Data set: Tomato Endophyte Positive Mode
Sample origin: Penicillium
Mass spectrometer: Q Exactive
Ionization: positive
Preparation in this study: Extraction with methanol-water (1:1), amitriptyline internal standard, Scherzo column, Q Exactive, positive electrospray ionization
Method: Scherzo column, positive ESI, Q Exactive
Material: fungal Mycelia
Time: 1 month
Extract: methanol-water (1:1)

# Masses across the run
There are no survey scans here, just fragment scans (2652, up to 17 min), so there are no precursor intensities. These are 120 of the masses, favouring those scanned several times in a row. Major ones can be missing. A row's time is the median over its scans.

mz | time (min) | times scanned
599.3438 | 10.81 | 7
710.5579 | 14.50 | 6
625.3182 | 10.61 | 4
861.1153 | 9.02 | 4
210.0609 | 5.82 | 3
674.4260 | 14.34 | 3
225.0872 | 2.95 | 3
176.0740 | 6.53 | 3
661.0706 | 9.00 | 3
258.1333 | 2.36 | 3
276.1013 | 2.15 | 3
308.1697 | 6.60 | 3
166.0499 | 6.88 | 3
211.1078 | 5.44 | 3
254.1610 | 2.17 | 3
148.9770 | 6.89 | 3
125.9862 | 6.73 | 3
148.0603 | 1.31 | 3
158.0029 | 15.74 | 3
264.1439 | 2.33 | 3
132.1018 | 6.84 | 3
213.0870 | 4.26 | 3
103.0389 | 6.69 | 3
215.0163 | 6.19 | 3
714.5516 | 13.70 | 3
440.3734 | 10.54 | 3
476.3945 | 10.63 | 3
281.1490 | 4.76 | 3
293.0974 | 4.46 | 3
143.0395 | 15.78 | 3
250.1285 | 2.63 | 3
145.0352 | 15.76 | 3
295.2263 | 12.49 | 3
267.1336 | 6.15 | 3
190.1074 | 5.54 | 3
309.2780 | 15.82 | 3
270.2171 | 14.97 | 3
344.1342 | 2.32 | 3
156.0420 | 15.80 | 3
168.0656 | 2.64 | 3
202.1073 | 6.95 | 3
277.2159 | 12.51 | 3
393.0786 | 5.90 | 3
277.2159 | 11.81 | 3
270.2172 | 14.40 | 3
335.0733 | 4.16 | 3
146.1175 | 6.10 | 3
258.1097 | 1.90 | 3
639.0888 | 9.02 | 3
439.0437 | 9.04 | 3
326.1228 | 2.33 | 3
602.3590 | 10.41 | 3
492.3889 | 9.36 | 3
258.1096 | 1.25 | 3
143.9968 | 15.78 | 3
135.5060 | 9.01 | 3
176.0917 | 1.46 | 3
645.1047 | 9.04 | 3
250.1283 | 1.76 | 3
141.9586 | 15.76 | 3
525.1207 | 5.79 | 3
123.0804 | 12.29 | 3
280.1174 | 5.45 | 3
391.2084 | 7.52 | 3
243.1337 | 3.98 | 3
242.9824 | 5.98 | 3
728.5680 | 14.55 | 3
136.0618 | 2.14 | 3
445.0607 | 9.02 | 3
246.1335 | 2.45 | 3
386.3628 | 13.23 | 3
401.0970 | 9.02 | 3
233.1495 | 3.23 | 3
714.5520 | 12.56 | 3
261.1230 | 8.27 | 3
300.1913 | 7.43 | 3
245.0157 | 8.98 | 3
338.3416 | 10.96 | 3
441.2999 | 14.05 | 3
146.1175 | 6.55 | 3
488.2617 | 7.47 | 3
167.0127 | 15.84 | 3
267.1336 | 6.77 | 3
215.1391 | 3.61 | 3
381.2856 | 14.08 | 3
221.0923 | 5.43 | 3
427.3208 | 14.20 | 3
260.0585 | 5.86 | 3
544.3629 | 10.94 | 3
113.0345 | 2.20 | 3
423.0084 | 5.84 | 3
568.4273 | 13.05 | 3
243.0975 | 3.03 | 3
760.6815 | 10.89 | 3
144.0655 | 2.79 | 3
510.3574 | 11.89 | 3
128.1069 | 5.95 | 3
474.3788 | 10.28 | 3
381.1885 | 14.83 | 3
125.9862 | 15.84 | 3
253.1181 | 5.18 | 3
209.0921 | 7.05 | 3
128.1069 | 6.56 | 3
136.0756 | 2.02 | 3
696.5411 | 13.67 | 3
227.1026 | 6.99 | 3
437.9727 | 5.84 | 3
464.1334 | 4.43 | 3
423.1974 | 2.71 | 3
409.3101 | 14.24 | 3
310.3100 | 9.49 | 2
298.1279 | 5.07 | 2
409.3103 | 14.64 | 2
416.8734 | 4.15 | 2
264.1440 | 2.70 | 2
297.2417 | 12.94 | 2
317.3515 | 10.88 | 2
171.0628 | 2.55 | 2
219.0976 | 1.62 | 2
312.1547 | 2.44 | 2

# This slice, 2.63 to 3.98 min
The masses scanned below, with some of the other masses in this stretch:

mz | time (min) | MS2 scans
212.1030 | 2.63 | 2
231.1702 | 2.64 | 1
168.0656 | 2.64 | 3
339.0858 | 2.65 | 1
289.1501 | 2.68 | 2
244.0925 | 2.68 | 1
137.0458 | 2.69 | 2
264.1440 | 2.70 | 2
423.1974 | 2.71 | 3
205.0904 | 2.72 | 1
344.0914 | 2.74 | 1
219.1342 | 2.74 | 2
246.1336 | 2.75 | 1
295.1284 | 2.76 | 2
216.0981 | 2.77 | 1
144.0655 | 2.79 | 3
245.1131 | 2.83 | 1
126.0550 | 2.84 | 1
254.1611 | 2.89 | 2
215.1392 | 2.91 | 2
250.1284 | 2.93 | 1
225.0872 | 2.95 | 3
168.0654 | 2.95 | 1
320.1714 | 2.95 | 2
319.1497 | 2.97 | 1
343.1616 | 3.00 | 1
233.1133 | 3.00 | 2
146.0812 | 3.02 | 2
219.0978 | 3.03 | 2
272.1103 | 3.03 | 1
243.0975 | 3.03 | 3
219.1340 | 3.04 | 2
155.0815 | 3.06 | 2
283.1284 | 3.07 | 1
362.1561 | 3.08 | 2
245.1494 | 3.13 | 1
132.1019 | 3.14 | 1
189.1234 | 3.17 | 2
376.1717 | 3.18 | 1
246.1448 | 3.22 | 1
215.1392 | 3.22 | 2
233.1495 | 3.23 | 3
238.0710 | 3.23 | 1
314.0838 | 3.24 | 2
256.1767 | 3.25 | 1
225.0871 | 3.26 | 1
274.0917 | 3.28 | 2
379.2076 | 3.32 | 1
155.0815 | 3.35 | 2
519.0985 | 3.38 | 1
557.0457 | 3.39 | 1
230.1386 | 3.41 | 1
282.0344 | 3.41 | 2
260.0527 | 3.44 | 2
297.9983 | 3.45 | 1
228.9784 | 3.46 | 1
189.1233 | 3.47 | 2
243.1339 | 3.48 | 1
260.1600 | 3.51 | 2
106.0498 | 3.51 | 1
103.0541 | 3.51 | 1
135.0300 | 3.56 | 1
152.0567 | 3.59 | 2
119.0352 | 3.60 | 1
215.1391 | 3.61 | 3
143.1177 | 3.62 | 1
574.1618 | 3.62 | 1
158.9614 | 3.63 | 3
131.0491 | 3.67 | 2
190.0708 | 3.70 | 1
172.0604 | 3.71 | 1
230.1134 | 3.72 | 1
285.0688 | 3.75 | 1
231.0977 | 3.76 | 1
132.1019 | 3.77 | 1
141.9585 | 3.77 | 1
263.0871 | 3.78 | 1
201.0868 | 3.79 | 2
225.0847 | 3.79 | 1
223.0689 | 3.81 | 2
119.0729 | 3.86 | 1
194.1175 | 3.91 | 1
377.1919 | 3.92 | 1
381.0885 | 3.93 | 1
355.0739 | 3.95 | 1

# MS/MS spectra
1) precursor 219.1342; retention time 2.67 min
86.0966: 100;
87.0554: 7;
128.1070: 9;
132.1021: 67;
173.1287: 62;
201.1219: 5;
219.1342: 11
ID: Tentative: Serylleucine (C9H18N2O4, [M+H]+), CC(C)CC(NC(=O)C(N)CO)C(=O)O, or a close isomer. (Organic acids and derivatives > Carboxylic acids and derivatives).
Peaks: 86.0966 = C5H12N+; 87.0554 = C3H7N2O+; 132.1021 = C6H14NO2+ (C3H5NO2 lost); 173.1287 = C8H17N2O2+ (CH2O2 lost); 219.1342 = C9H19N2O4+ precursor

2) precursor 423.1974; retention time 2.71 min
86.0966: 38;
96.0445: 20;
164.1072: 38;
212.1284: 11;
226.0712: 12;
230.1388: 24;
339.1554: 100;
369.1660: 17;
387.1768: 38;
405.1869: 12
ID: C17H31N2O10+; most likely C17H30N2O10 as [M+H]+. No structure assigned. Estimated probability 0.98. Class: Carboxylic acids and derivatives.
Peaks: 86.0966 = C5H12N+; 96.0445 = C5H6NO+; 164.1072 = C10H14NO+; 212.1284 = C11H18NO3+; 226.0712 = C10H12NO5+; 230.1388 = C11H20NO4+; 339.1554 = C16H23N2O6+; 369.1660 = C17H25N2O7+ (3 H2O lost); 387.1768 = C17H27N2O8+ (2 H2O lost); 405.1869 = C17H29N2O9+ (H2O lost)
Ranked candidates for C17H30N2O10 [M+H]+: CC(C)CC(NCC(=O)C(O)C(O)C(O)CO)C(=O)NC(CCC(=O)O)C(=O)O (in silico): 0.14; N-Fructosyl isoleucylglutamate, CCC(C)C(NCC1(O)OCC(O)C(O)C1O)C(=O)NC(CCC(=O)O)C(=O)O: 0.05; CCC(C)C(NCC(=O)C(O)C(O)C(O)CO)C(=O)NC(CCC(=O)O)C(=O)O (in silico): 0.03; other: 0.78

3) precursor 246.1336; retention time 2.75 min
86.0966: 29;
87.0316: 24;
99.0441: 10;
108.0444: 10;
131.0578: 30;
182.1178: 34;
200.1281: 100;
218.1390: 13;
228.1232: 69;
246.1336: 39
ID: Composition C11H20NO5+; not identified further. Estimated probability 1.00. Class: Carboxylic acids and derivatives.
Peaks: 86.0966 = C5H12N+; 99.0441 = C5H7O2+; 108.0444 = C6H6NO+; 182.1178 = C10H16NO2+ (CH2O2 + H2O lost); 200.1281 = C10H18NO3+ (CH2O2 lost); 218.1390 = C10H20NO4+ (CO lost); 228.1232 = C11H18NO4+ (H2O lost); 246.1336 = C11H20NO5+ precursor

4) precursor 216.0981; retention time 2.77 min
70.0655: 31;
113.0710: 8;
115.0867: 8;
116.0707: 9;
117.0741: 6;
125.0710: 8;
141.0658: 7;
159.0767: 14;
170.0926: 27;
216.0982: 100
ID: C8H14N3O4+; most likely C8H13N3O4 as [M+H]+. No structure assigned. Estimated probability 0.77. Class: Carboxylic acids and derivatives.
Peaks: 70.0655 = C4H8N+; 113.0710 = C5H9N2O+; 115.0867 = C5H11N2O+; 116.0707 = C5H10NO2+; 125.0710 = C6H9N2O+ (C2H5NO3 lost); 141.0658 = C6H9N2O2+ (C2H5NO2 lost); 159.0767 = C6H11N2O3+ (C2H3NO lost); 170.0926 = C7H12N3O2+ (CH2O2 lost); 216.0982 = C8H14N3O4+ precursor

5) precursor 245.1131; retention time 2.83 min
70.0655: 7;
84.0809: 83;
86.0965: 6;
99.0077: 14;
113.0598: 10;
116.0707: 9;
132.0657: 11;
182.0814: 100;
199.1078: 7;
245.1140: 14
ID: C10H17N2O5+; most likely C10H16N2O5 as [M+H]+. No structure assigned. Estimated probability 0.99. Class: Carboxylic acids and derivatives.
Peaks: 70.0655 = C4H8N+; 84.0809 = C5H10N+; 86.0965 = C5H12N+; 99.0077 = C4H3O3+; 113.0598 = C6H9O2+; 116.0707 = C5H10NO2+; 132.0657 = C5H10NO3+; 182.0814 = C9H12NO3+ (CH5NO2 lost); 199.1078 = C9H15N2O3+ (CH2O2 lost); 245.1140 = C10H17N2O5+ precursor
Ranked candidates for C10H16N2O5 [M+H]+: NC(CCCCNC(=O)C=CC(=O)O)C(=O)O (in silico): 0.20; 6-amino-2-[[(Z)-3-carboxyprop-2-enoyl]amino]hexanoic acid, NCCCCC(NC(=O)C=CC(=O)O)C(=O)O: 0.10; other: 0.70

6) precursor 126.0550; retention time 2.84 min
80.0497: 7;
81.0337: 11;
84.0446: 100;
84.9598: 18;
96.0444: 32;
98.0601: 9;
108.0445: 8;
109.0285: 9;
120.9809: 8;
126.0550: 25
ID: Composition C6H8NO2+; not identified further. May be an in-source fragment. Estimated probability 1.00.
Peaks: 80.0497 = C5H6N+ (CH2O2 lost); 81.0337 = C5H5O+ (CH3NO lost); 84.0446 = C4H6NO+ (C2H2O lost); 96.0444 = C5H6NO+ (CH2O lost); 98.0601 = C5H8NO+ (CO lost); 108.0445 = C6H6NO+ (H2O lost); 109.0285 = C6H5O2+ (NH3 lost); 126.0550 = C6H8NO2+ precursor

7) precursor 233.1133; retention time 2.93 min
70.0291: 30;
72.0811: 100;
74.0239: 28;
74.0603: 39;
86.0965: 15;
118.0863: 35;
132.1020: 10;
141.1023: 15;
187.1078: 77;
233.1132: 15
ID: C9H17N2O5+; most likely C9H16N2O5 as [M+H]+. No structure assigned. Estimated probability 0.99. Class: Carboxylic acids and derivatives.
Peaks: 70.0291 = C3H4NO+; 72.0811 = C4H10N+; 74.0239 = C2H4NO2+; 74.0603 = C3H8NO+; 86.0965 = C5H12N+; 118.0863 = C5H12NO2+; 132.1020 = C6H14NO2+; 141.1023 = C7H13N2O+ (C2H4O4 lost); 187.1078 = C8H15N2O3+ (CH2O2 lost); 233.1132 = C9H17N2O5+ precursor
Ranked candidates for C9H16N2O5 [M+H]+: CC(C)C(NC(=O)CC(N)C(=O)O)C(=O)O: 0.15; Aspartyl-Valine, CC(C)C(NC(=O)C(N)CC(=O)O)C(=O)O: 0.06; other: 0.79

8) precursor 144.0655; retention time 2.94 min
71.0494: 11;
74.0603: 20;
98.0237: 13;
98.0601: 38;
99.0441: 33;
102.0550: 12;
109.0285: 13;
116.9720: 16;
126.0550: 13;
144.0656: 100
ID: Composition C6H10NO3+; not identified further. May be an in-source fragment. Estimated probability 0.96.
Peaks: 71.0494 = C4H7O+ (C2H3NO2 lost); 74.0603 = C3H8NO+ (C3H2O2 lost); 98.0237 = C4H4NO2+ (C2H6O lost); 98.0601 = C5H8NO+ (CH2O2 lost); 99.0441 = C5H7O2+ (CH3NO lost); 102.0550 = C4H8NO2+ (C2H2O lost); 109.0285 = C6H5O2+ (H2O + NH3 lost); 126.0550 = C6H8NO2+ (H2O lost); 144.0656 = C6H10NO3+ precursor

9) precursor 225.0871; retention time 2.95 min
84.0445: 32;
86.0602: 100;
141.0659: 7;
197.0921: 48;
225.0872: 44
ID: Composition C10H13N2O4+; not identified further. Estimated probability 1.00. Class: Carboxylic acids and derivatives.
Peaks: 84.0445 = C4H6NO+; 86.0602 = C4H8NO+; 141.0659 = C6H9N2O2+ (C4H4O2 lost); 197.0921 = C9H13N2O3+ (CO lost); 225.0872 = C10H13N2O4+ precursor
Ranked candidates: O=C(O)CCC1NC(=O)C2CC(O)CN2C1=O as [M+H-H2O]+ (in silico): 0.18; O=C1CC2C(=O)N3CC(O)CC3C(=O)N2C1 as [M+H]+: 0.05; other: 0.77

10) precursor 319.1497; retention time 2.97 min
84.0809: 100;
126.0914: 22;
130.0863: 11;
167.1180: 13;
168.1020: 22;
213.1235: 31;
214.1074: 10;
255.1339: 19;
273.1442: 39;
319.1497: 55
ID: C13H23N2O7+; most likely C13H22N2O7 as [M+H]+. No structure assigned. Estimated probability 0.97. Class: Carboxylic acids and derivatives.
Peaks: 84.0809 = C5H10N+; 126.0914 = C7H12NO+; 130.0863 = C6H12NO2+; 167.1180 = C9H15N2O+; 168.1020 = C9H14NO2+; 213.1235 = C10H17N2O3+; 214.1074 = C10H16NO4+; 255.1339 = C12H19N2O4+ (CH2O2 + H2O lost); 273.1442 = C12H21N2O5+ (CH2O2 lost); 319.1497 = C13H23N2O7+ precursor
Ranked candidates for C13H22N2O7 [M+H]+: CC(=O)NC(CCCCNC(CCC(=O)O)C(=O)O)C(=O)O (in silico): 0.20; CC(=O)NCCCCC(NC(CCC(=O)O)C(=O)O)C(=O)O (in silico): 0.04; other: 0.76

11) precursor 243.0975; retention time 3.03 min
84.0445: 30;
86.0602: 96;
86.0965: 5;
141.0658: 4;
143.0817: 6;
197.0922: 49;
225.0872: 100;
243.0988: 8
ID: Level 3: related to the [M+H]+ ion of PyroGlu-Pro, O=C1CCC(C(=O)N2CCCC2C(=O)O)N1, with +O (+15.9949 Da). (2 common, 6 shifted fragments) Formula C10H14N2O5, [M+H]+. Treat the relationship as a lead only.
Peaks: 84.0445 = C4H6NO+; 86.0602 = C4H8NO+; 86.0965 = C5H12N+; 197.0922 = C9H13N2O3+ (CH2O2 lost); 225.0872 = C10H13N2O4+ (H2O lost); 243.0988 = C10H15N2O5+ precursor

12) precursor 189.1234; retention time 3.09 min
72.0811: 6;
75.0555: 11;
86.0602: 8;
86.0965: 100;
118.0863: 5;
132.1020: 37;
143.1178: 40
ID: C8H17N2O3+; most likely C8H16N2O3 as [M+H]+. No structure assigned. Estimated probability 0.96. Class: Carboxylic acids and derivatives.
Peaks: 72.0811 = C4H10N+; 75.0555 = C2H7N2O+; 86.0602 = C4H8NO+; 86.0965 = C5H12N+; 118.0863 = C5H12NO2+ (C3H5NO lost); 132.1020 = C6H14NO2+ (C2H3NO lost); 143.1178 = C7H15N2O+ (CH2O2 lost)
Ranked candidates for C8H16N2O3 [M+H]+: Gly-Ile, CCC(C)C(NC(=O)CN)C(=O)O: 0.15; Gly-Leu, CC(C)CC(NC(=O)CN)C(=O)O: 0.12; other: 0.73

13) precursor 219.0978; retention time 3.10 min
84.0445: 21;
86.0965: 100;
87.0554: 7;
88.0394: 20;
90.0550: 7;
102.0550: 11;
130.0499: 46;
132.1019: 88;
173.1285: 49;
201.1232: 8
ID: C8H15N2O5+; most likely C8H14N2O5 as [M+H]+. No structure assigned. Estimated probability 0.93. Class: Carboxylic acids and derivatives.
Peaks: 84.0445 = C4H6NO+; 86.0965 = C5H12N+; 87.0554 = C3H7N2O+; 88.0394 = C3H6NO2+; 90.0550 = C3H8NO2+; 102.0550 = C4H8NO2+; 130.0499 = C5H8NO3+ (C3H7NO2 lost); 132.1019 = C6H14NO2+ (C2HNO3 lost)

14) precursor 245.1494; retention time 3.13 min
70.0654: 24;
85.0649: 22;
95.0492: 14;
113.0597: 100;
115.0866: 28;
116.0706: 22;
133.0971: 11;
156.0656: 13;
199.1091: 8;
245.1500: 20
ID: C11H21N2O4+; most likely C11H20N2O4 as [M+H]+. No structure assigned. Estimated probability 0.93. Class: Carboxylic acids and derivatives.
Peaks: 70.0654 = C4H8N+; 85.0649 = C5H9O+; 95.0492 = C6H7O+; 113.0597 = C6H9O2+; 115.0866 = C5H11N2O+; 116.0706 = C5H10NO2+; 133.0971 = C5H13N2O2+; 156.0656 = C7H10NO3+ (C4H11NO lost); 245.1500 = C11H21N2O4+ precursor
Ranked candidates for C11H20N2O4 [M+H]+: CC(=CC(=O)NC(CCCN)C(=O)O)CCO (in silico): 0.11; CC(=CC(=O)NCCCC(N)C(=O)O)CCO (in silico): 0.07; other: 0.82

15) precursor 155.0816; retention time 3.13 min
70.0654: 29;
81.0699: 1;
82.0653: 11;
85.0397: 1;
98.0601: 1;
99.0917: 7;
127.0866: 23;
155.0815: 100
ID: Cyclo-prolylglycine, O=C1NCC(=O)N2CCCC12 or a close isomer (C7H10N2O2, [M+H]+). Estimated probability 0.91. Class: Carboxylic acids and derivatives.
Peaks: 70.0654 = C4H8N+ (C3H3NO2 lost); 81.0699 = C6H9+ (CH2N2O2 lost); 82.0653 = C5H8N+ (C2H3NO2 lost); 85.0397 = C3H5N2O+ (C4H6O lost); 98.0601 = C5H8NO+ (C2H3NO lost); 99.0917 = C5H11N2+ (C2O2 lost); 127.0866 = C6H11N2O+ (CO lost); 155.0815 = C7H11N2O2+ precursor

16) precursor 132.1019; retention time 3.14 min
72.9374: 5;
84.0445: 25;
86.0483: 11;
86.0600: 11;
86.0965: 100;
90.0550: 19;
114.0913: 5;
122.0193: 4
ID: C6H14NO2+; most likely C6H13NO2 as [M+H]+. No structure assigned. Estimated probability 0.95. Class: Carboxylic acids and derivatives.
Peaks: 84.0445 = C4H6NO+; 86.0600 = C4H8NO+ (C2H6O lost); 86.0965 = C5H12N+ (CH2O2 lost); 90.0550 = C3H8NO2+ (C3H6 lost); 114.0913 = C6H12NO+ (H2O lost)
Ranked candidates for C6H13NO2 [M+H]+: Leucine, CC(C)CC(N)C(=O)O: 0.15; Isoleucine, CCC(C)C(N)C(=O)O: 0.05; other: 0.80

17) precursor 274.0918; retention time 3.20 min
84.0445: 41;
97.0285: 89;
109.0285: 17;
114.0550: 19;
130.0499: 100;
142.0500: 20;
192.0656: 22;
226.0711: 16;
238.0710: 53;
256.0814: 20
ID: Composition C11H16NO7+; not identified further. Estimated probability 0.99. Class: Carboxylic acids and derivatives.
Peaks: 84.0445 = C4H6NO+; 97.0285 = C5H5O2+; 109.0285 = C6H5O2+; 114.0550 = C5H8NO2+; 130.0499 = C5H8NO3+; 142.0500 = C6H8NO3+; 192.0656 = C10H10NO3+; 226.0711 = C10H12NO5+ (CH4O2 lost); 238.0710 = C11H12NO5+ (2 H2O lost); 256.0814 = C11H14NO6+ (H2O lost)
Ranked candidates for C11H17NO8 [M+H-H2O]+: N-Fructosyl pyroglutamate, O=C(O)C1CCC(=O)N1CC1(O)OC(CO)C(O)C1O: 0.12; O=C(O)C1CCC(=O)N1CC1(O)OCC(O)C(O)C1O: 0.07; O=C(CN1C(=O)CCC1C(=O)O)C(O)C(O)C(O)CO: 0.04; other: 0.77

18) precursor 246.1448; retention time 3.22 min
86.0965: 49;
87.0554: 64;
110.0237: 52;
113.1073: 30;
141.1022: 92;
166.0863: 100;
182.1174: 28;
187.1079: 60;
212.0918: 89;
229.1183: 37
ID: C10H20N3O4+; most likely C10H19N3O4 as [M+H]+. No structure assigned. Estimated probability 0.97. Class: Carboxylic acids and derivatives.
Peaks: 86.0965 = C5H12N+; 87.0554 = C3H7N2O+; 110.0237 = C5H4NO2+; 113.1073 = C6H13N2+; 141.1022 = C7H13N2O+; 166.0863 = C9H12NO2+; 187.1079 = C8H15N2O3+ (C2H5NO lost); 229.1183 = C10H17N2O4+ (NH3 lost)
Ranked candidates for C10H19N3O4 [M+H]+: Asparaginyl-Isoleucine, CCC(C)C(NC(=O)C(N)CC(N)=O)C(=O)O: 0.18; Asn-Leu, CC(C)CC(NC(=O)C(N)CC(N)=O)C(=O)O: 0.04; other: 0.78

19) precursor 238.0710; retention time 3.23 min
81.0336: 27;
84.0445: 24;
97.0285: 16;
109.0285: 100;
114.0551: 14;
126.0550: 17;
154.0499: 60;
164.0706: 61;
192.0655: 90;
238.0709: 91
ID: Composition C11H12NO5+; not identified further. Estimated probability 1.00. Class: Carboxylic acids and derivatives.
Peaks: 81.0336 = C5H5O+; 84.0445 = C4H6NO+; 97.0285 = C5H5O2+; 109.0285 = C6H5O2+; 114.0551 = C5H8NO2+; 126.0550 = C6H8NO2+; 154.0499 = C7H8NO3+ (C4H4O2 lost); 164.0706 = C9H10NO2+ (C2H2O3 lost); 192.0655 = C10H10NO3+ (CH2O2 lost); 238.0709 = C11H12NO5+ precursor

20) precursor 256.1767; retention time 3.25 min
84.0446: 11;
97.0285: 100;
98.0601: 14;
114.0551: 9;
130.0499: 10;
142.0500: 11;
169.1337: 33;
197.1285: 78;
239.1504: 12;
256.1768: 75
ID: C11H22N5O2+; most likely C11H21N5O2 as [M+H]+. No structure assigned. Estimated probability 0.99.
Peaks: 84.0446 = C4H6NO+; 97.0285 = C5H5O2+; 98.0601 = C5H8NO+; 114.0551 = C5H8NO2+; 169.1337 = C9H17N2O+ (C2H5N3O lost); 197.1285 = C10H17N2O2+ (CH5N3 lost); 239.1504 = C11H19N4O2+ (NH3 lost); 256.1768 = C11H22N5O2+ precursor
Ranked candidates for C11H21N5O2 [M+H]+: CC(C)C1NC(=O)C(CCCNC(=N)N)NC1=O (in silico): 0.15; other: 0.85

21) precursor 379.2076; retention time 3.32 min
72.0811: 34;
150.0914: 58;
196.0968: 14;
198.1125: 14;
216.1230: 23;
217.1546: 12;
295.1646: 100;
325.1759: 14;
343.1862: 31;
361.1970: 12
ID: C16H31N2O8+; most likely C16H30N2O8 as [M+H]+. No structure assigned. Estimated probability 0.98. Class: Carboxylic acids and derivatives.
Peaks: 72.0811 = C4H10N+; 150.0914 = C9H12NO+; 196.0968 = C10H14NO3+; 198.1125 = C10H16NO3+; 216.1230 = C10H18NO4+; 217.1546 = C10H21N2O3+; 295.1646 = C15H23N2O4+; 325.1759 = C16H25N2O5+ (3 H2O lost); 343.1862 = C16H27N2O6+ (2 H2O lost); 361.1970 = C16H29N2O7+ (H2O lost)
Ranked candidates for C16H30N2O8 [M+H]+: CC(C)C(NC(=O)C(NCC(=O)C(O)C(O)C(O)CO)C(C)C)C(=O)O (in silico): 0.12; CC(C)C(NC(=O)C(NCC1(O)OC(CO)C(O)C1O)C(C)C)C(=O)O (in silico): 0.04; other: 0.84

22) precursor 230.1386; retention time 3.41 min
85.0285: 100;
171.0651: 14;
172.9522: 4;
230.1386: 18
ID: Lipid: CAR 4:1 (C11H19NO4, [M+H]+).
Peaks: 85.0285 = C4H5O2+; 171.0651 = C8H11O4+ (C3H9N lost); 230.1386 = C11H20NO4+ precursor

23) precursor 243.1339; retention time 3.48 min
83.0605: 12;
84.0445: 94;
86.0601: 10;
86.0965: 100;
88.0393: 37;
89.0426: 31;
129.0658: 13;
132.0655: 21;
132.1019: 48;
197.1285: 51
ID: C11H19N2O4+; most likely C11H18N2O4 as [M+H]+. No structure assigned. Estimated probability 0.79. Class: Carboxylic acids and derivatives.
Peaks: 83.0605 = C4H7N2+; 84.0445 = C4H6NO+; 86.0601 = C4H8NO+; 86.0965 = C5H12N+; 88.0393 = C3H6NO2+; 129.0658 = C5H9N2O2+; 132.0655 = C5H10NO3+; 132.1019 = C6H14NO2+; 197.1285 = C10H17N2O2+ (CH2O2 lost)
Ranked candidates for C11H18N2O4 [M+H]+: 3-(5-butan-2-yl-3,6-dioxopiperazin-2-yl)propanoic acid, CCC(C)C1NC(=O)C(CCC(=O)O)NC1=O: 0.05; PyroglutamylIsoleucine, CCC(C)C(NC(=O)C1CCC(=O)N1)C(=O)O: 0.05; Pyroglutamylleucine, CC(C)CC(NC(=O)C1CCC(=O)N1)C(=O)O: 0.05; other: 0.85

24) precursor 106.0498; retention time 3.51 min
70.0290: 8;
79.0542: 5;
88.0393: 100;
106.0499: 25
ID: C3H8NO3+; most likely C3H7NO3 as [M+H]+. No structure assigned. Estimated probability 0.96.
Peaks: 70.0290 = C3H4NO+ (2 H2O lost); 88.0393 = C3H6NO2+ (H2O lost); 106.0499 = C3H8NO3+ precursor
Ranked candidates for C3H7NO3 [M+H]+: SERINE, NC(CO)C(=O)O: 0.07; 3,3-dihydroxypropanamide, NC(=O)CC(O)O: 0.05; other: 0.88

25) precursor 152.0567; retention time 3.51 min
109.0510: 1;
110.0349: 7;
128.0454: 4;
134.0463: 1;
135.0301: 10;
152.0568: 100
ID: C5H5N5O, seen as [M+H]+. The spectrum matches guanine, c1(=O)nc(N)[nH]c2nc[nH]c12 (MSI level 2). (Imidazopyrimidines).
Peaks: 109.0510 = C4H5N4+ (HNCO lost); 110.0349 = C4H4N3O+ (CH2N2 lost); 134.0463 = C5H4N5+ (H2O lost); 135.0301 = C5H3N4O+ (NH3 lost); 152.0568 = C5H6N5O+ precursor

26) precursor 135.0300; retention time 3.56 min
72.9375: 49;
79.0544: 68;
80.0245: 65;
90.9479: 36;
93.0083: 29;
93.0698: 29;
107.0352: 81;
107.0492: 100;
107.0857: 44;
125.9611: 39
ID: Comes out with scan 25, and the two masses fit one molecule, C5H5N5O, as [M+H]+ there and [M+H-NH3]+ here. That would make the ion C5H3N4O+.

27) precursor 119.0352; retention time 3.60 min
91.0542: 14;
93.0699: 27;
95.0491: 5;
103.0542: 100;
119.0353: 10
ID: Composition C5H3N4+; not identified further. Another ion of the same compound would help confirm this. Some main peaks are unassigned, so the spectrum may be mixed.

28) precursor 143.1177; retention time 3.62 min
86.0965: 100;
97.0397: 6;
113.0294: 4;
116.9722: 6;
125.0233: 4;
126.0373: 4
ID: Composition C7H15N2O+; not identified further. A better scan would help confirm this. Estimated probability 0.96.
Peaks: 86.0965 = C5H12N+ (C2H3NO lost)

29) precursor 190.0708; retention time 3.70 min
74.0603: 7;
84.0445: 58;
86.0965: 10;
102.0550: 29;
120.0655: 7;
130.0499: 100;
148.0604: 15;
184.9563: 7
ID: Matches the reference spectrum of N-acetyl-dl-glutamic acid. Formula C7H11NO5, ion [M+H]+, structure CC(=O)NC(CCC(=O)O)C(=O)O. A positional isomer or stereoisomer could give the same spectrum. Belongs to Organic acids and derivatives / Carboxylic acids and derivatives.
Peaks: 84.0445 = C4H6NO+; 102.0550 = C4H8NO2+ (C3H4O3 lost); 130.0499 = C5H8NO3+ (*CC(NC(C)=O)C(=O)O); 148.0604 = C5H10NO4+ (C2H2O lost)

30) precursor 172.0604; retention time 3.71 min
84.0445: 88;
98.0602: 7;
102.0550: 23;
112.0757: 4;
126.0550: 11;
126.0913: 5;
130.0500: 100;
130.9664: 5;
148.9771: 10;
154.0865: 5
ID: Appears at about the same time as scan 29, and the two masses fit one molecule, C7H11NO5, as [M+H]+ there and [M+H-H2O]+ here. Tentatively N-acetyl-dl-glutamic acid, CC(=O)NC(CCC(=O)O)C(=O)O (C7H11NO5, [M+H-H2O]+). Estimated probability 0.63. Class: Carboxylic acids and derivatives.
Peaks: 84.0445 = C4H6NO+ (C3H4O3 lost); 98.0602 = C5H8NO+ (C2H2O3 lost); 102.0550 = C4H8NO2+ (C3H2O2 lost); 126.0550 = C6H8NO2+ (CH2O2 lost); 130.0500 = C5H8NO3+ (C2H2O lost)
Ranked candidates for C7H11NO5 [M+H-H2O]+: N-acetyl-dl-glutamic acid, CC(=O)NC(CCC(=O)O)C(=O)O: 0.63; other: 0.37

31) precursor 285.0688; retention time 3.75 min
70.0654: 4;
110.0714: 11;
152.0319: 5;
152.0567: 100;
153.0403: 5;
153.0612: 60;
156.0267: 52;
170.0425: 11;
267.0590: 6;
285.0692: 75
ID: Tentative composition C9H14N2NaO7+. A better scan would help confirm this.

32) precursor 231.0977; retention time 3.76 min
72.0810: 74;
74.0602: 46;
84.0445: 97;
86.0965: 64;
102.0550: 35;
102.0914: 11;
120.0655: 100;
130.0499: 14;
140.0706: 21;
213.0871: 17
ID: Composition C9H15N2O5+; not identified further. Estimated probability 1.00. Class: Carboxylic acids and derivatives.
Peaks: 72.0810 = C4H10N+; 74.0602 = C3H8NO+; 84.0445 = C4H6NO+; 86.0965 = C5H12N+; 102.0550 = C4H8NO2+; 102.0914 = C5H12NO+; 120.0655 = C4H10NO3+; 130.0499 = C5H8NO3+; 140.0706 = C7H10NO2+ (C2H5NO3 lost); 213.0871 = C9H13N2O4+ (H2O lost)
Ranked candidates: CC(O)C(NC(=O)C1CCC(=O)N1)C(=O)O as [M+H]+: 0.25; Glu-Thr, CC(O)C(NC(=O)C(N)CCC(=O)O)C(=O)O as [M+H-H2O]+: 0.20; gamma-glutamylthreonine, CC(O)C(NC(=O)CCC(N)C(=O)O)C(=O)O as [M+H-H2O]+: 0.04; other: 0.51

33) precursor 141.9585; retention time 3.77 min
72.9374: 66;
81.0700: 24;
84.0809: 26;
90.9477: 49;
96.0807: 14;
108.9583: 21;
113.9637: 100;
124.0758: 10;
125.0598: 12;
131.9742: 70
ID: Likely inorganic or metal-containing ion. Estimated probability 0.80.

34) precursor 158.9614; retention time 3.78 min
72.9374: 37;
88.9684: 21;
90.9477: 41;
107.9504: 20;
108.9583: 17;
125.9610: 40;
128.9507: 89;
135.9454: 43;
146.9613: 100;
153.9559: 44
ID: Likely salt cluster ion. Estimated probability 0.80.

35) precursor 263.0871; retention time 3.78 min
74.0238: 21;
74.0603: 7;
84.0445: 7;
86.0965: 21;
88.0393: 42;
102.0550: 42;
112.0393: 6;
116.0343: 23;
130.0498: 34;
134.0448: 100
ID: Tentatively Glutamylaspartate, NC(CCC(=O)NC(CC(=O)O)C(=O)O)C(=O)O (C9H14N2O7, [M+H]+). Estimated probability 0.61. Class: Carboxylic acids and derivatives.
Peaks: 74.0238 = C2H4NO2+; 74.0603 = C3H8NO+; 84.0445 = C4H6NO+; 86.0965 = C5H12N+; 88.0393 = C3H6NO2+; 102.0550 = C4H8NO2+; 112.0393 = C5H6NO2+; 116.0343 = C4H6NO3+; 130.0498 = C5H8NO3+; 134.0448 = C4H8NO4+
Ranked candidates for C9H14N2O7 [M+H]+: Glutamylaspartate, NC(CCC(=O)NC(CC(=O)O)C(=O)O)C(=O)O: 0.61; other: 0.39

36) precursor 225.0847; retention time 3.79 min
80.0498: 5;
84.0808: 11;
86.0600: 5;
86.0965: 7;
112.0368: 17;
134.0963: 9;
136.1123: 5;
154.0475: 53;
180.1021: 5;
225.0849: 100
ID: C8H14N2NaO4+; most likely C8H14N2O4 as [M+Na]+. No structure assigned. Estimated probability 0.90.
Peaks: 80.0498 = C5H6N+; 84.0808 = C5H10N+; 86.0600 = C4H8NO+; 86.0965 = C5H12N+; 112.0368 = C3H7NNaO2+; 154.0475 = C5H9NNaO3+ (C3H5NO lost); 225.0849 = C8H14N2NaO4+ precursor
Ranked candidates for C8H14N2O4 [M+Na]+: Hydroxyprolyl-Alanine, CC(NC(=O)C1CC(O)CN1)C(=O)O: 0.41; 2-[[(2S)-2-acetamidopropanoyl]amino]propanoic acid, CC(=O)NC(C)C(=O)NC(C)C(=O)O: 0.04; other: 0.55

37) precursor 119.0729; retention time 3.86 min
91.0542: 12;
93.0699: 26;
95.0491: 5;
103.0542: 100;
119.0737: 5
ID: Low-mass fragments fit 103.0542 C8H7+, 91.0542 C7H7+. No confident formula. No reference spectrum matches.

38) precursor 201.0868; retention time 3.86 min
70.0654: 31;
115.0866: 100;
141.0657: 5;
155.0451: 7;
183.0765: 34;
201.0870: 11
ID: Tentatively 3-oxo-3-[(2-oxopiperidin-3-yl)amino]propanoic acid, O=C(O)CC(=O)NC1CCCNC1=O (C8H12N2O4, [M+H]+). Estimated probability 0.54. Class: Carboxylic acids and derivatives.
Peaks: 70.0654 = C4H8N+; 115.0866 = C5H11N2O+ (C3H2O3 lost); 141.0657 = C6H9N2O2+ (C2H4O2 lost); 155.0451 = C6H7N2O3+ (C2H6O lost); 183.0765 = C8H11N2O3+ (H2O lost); 201.0870 = C8H13N2O4+ precursor
Ranked candidates for C8H12N2O4 [M+H]+: 3-oxo-3-[(2-oxopiperidin-3-yl)amino]propanoic acid, O=C(O)CC(=O)NC1CCCNC1=O: 0.54; other: 0.46

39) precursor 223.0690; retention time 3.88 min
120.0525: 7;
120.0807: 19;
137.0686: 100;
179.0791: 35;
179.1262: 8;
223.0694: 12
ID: Appears at about the same time as scan 38, and together they fit one molecule, C8H12N2O4, as [M+H]+ there and [M+Na]+ here. So this ion is probably C8H12N2NaO4+.
Peaks: 120.0807 = C8H10N+; 137.0686 = C5H10N2NaO+ (C3H2O3 lost); 179.0791 = C7H12N2NaO2+ (CO2 lost); 223.0694 = C8H12N2NaO4+ precursor

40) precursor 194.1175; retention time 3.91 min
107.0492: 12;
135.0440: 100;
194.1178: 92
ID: Tentatively (4-carboxyphenyl)methyl-trimethylazanium, C[N+](C)(C)Cc1ccc(C(=O)O)cc1 or a related isomer (C11H16NO2, [M]+). Estimated probability 0.52.
Peaks: 107.0492 = C7H7O+ (C4H9NO lost); 135.0440 = C8H7O2+ (C3H9N lost); 194.1178 = C11H16NO2+ precursor
Ranked candidates for C11H16NO2 [M]+: (4-carboxyphenyl)methyl-trimethylazanium, C[N+](C)(C)Cc1ccc(C(=O)O)cc1: 0.33; (3-carboxyphenyl)methyl-trimethylazanium, C[N+](C)(C)Cc1cccc(C(=O)O)c1: 0.06; other: 0.61

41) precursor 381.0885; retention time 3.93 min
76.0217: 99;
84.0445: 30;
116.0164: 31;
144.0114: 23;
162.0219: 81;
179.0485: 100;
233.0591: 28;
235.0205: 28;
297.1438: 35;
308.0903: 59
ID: Low-mass fragments fit 84.0445 C4H6NO+. Often a marker: 84.0445 (glutamate or glutamine fragment); isomers are possible. No confident formula. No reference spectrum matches.

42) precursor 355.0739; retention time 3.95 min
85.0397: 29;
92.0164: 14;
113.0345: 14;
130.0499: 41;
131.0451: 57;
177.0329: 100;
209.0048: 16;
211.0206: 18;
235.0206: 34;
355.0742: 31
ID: [M+H]+ of C10H18N4O6S2; probably Cys-Gly disulfide, NC(CSSCC(N)C(=O)NCC(=O)O)C(=O)NCC(=O)O or a near isomer. Estimated probability 0.74. Class: Carboxylic acids and derivatives.
Peaks: 85.0397 = C3H5N2O+; 92.0164 = C2H6NOS+; 113.0345 = C4H5N2O2+; 130.0499 = C5H8NO3+; 131.0451 = C4H7N2O3+; 177.0329 = C5H9N2O3S+; 209.0048 = C5H9N2O3S2+; 211.0206 = C5H11N2O3S2+; 235.0206 = C7H11N2O3S2+; 355.0742 = C10H19N4O6S2+ precursor

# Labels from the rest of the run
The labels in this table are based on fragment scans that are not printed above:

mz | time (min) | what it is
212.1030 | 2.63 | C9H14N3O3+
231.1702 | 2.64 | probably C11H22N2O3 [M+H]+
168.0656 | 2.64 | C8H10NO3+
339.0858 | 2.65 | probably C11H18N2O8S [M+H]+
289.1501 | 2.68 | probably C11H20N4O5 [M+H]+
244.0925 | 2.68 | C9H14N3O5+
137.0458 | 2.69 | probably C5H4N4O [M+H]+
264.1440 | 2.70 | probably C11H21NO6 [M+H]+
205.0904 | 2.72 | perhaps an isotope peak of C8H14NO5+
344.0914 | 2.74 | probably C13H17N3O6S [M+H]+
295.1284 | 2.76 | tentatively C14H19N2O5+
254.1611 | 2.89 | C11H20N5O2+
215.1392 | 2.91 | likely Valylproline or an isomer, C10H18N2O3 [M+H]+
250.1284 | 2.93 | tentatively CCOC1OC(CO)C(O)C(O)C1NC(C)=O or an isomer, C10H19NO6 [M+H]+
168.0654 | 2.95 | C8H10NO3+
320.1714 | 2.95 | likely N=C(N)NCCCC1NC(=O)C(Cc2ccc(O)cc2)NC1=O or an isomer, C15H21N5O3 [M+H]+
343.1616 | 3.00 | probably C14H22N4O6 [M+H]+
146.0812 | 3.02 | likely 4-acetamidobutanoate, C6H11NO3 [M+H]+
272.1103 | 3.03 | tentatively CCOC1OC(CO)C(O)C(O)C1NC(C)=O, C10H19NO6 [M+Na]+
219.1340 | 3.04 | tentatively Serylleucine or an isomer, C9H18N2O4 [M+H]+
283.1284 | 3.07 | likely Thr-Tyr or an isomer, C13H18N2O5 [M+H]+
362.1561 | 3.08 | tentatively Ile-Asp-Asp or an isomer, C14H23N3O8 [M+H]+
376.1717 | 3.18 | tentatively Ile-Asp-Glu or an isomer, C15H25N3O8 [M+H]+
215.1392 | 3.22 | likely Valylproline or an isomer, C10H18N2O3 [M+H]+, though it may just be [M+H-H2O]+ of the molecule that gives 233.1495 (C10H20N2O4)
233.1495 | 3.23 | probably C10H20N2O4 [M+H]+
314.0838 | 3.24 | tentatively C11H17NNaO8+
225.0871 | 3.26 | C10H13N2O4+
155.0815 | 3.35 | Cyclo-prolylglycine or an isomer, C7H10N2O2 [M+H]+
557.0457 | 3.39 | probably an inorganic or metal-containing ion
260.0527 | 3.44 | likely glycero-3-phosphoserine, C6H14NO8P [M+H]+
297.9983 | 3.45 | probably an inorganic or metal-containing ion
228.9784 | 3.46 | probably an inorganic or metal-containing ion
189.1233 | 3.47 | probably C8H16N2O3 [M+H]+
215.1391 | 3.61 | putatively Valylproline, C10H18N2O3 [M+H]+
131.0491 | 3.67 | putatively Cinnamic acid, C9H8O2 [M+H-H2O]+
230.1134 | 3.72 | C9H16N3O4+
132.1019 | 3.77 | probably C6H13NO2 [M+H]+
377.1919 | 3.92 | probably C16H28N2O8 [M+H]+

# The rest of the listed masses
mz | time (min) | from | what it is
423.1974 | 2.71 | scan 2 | probably C17H30N2O10 [M+H]+
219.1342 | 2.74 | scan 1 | tentatively Serylleucine or an isomer, C9H18N2O4 [M+H]+
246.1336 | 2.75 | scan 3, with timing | probably [M+H-H2O]+ of the molecule that gives 264.1440 (C11H21NO6)
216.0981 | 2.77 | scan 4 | probably C8H13N3O4 [M+H]+
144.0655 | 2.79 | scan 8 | C6H10NO3+
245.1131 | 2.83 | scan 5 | probably C10H16N2O5 [M+H]+
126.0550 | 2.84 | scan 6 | C6H8NO2+
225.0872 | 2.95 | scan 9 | C10H13N2O4+
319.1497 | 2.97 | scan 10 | probably C13H22N2O7 [M+H]+
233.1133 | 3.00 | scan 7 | probably C9H16N2O5 [M+H]+
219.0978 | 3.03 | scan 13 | probably C8H14N2O5 [M+H]+
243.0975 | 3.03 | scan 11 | probably C10H14N2O5 [M+H]+
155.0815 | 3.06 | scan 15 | Cyclo-prolylglycine or an isomer, C7H10N2O2 [M+H]+
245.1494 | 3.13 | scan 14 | probably C11H20N2O4 [M+H]+
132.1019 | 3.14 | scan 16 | probably C6H13NO2 [M+H]+
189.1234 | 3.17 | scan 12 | probably C8H16N2O3 [M+H]+
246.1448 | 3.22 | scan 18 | probably C10H19N3O4 [M+H]+
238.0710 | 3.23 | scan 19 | C11H12NO5+
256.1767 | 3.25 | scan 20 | probably C11H21N5O2 [M+H]+
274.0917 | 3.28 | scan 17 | C11H16NO7+
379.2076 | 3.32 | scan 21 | probably C16H30N2O8 [M+H]+
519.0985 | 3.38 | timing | probably [2M+H]+ of the molecule that gives 260.0527 (likely glycero-3-phosphoserine)
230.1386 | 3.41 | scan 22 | CAR 4:1, C11H19NO4 [M+H]+
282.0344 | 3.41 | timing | probably [M+Na]+ of the molecule that gives 260.0527 (likely glycero-3-phosphoserine)
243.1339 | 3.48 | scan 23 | probably C11H18N2O4 [M+H]+
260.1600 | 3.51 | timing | probably [M+NH4]+ of the molecule that gives 243.1339 (C11H18N2O4)
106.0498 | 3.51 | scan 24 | probably C3H7NO3 [M+H]+
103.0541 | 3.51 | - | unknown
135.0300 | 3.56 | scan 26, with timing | probably [M+H-NH3]+ of the molecule that gives 152.0567 (putatively guanine)
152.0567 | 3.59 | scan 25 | putatively guanine, C5H5N5O [M+H]+
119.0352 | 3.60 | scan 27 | probably C5H3N4+ (the spectrum may be mixed)
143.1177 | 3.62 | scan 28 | probably C7H15N2O+
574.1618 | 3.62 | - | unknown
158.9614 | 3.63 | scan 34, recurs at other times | probably a salt cluster ion (perhaps background, or a peak's tail)
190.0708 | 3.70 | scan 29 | putatively N-acetyl-dl-glutamic acid, C7H11NO5 [M+H]+
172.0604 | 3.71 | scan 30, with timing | probably [M+H-H2O]+ of the molecule that gives 190.0708 (putatively N-acetyl-dl-glutamic acid)
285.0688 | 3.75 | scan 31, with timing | probably [M+Na]+ of the molecule that gives 263.0871 (tentatively Glutamylaspartate)
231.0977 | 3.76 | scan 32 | C9H15N2O5+
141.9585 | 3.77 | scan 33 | probably an inorganic or metal-containing ion
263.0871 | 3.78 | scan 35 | tentatively Glutamylaspartate, C9H14N2O7 [M+H]+
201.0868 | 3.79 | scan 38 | tentatively 3-oxo-3-[(2-oxopiperidin-3-yl)amino]propanoic acid, C8H12N2O4 [M+H]+
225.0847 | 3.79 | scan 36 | probably C8H14N2O4 [M+Na]+
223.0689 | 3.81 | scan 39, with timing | probably [M+Na]+ of the molecule that gives 201.0868 (C8H12N2O4)
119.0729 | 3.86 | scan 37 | unknown
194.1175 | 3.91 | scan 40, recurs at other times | tentatively (4-carboxyphenyl)methyl-trimethylazanium or an isomer, C11H16NO2 [M]+, usually a lab contaminant (perhaps background, or a peak's tail)
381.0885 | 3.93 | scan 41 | unknown
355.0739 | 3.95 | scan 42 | likely Cys-Gly disulfide or an isomer, C10H18N4O6S2 [M+H]+

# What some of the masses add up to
- At 2.70 min, 2 masses probably come from one molecule, C11H21NO6: 264.1440 [M+H]+ and 246.1336 [M+H-H2O]+.
- At 3.44 min, 3 masses probably come from one molecule, likely glycero-3-phosphoserine (C6H14NO8P): 260.0527 [M+H]+, 282.0344 [M+Na]+ and 519.0985 [2M+H]+.
- At 3.48 min, 2 masses probably come from one molecule, C11H18N2O4: 243.1339 [M+H]+ and 260.1600 [M+NH4]+.
- At 3.59 min, 2 masses probably come from one molecule, putatively guanine (C5H5N5O): 152.0567 [M+H]+ and 135.0300 [M+H-NH3]+.
- At 3.70 min, 2 masses probably come from one molecule, putatively N-acetyl-dl-glutamic acid (C7H11NO5): 190.0708 [M+H]+ and 172.0604 [M+H-H2O]+.
- At 3.78 min, 2 masses probably come from one molecule, tentatively Glutamylaspartate (C9H14N2O7): 263.0871 [M+H]+ and 285.0688 [M+Na]+.
- At 3.79 min, 2 masses probably come from one molecule, tentatively 3-oxo-3-[(2-oxopiperidin-3-yl)amino]propanoic acid (C8H12N2O4): 201.0868 [M+H]+ and 223.0689 [M+Na]+.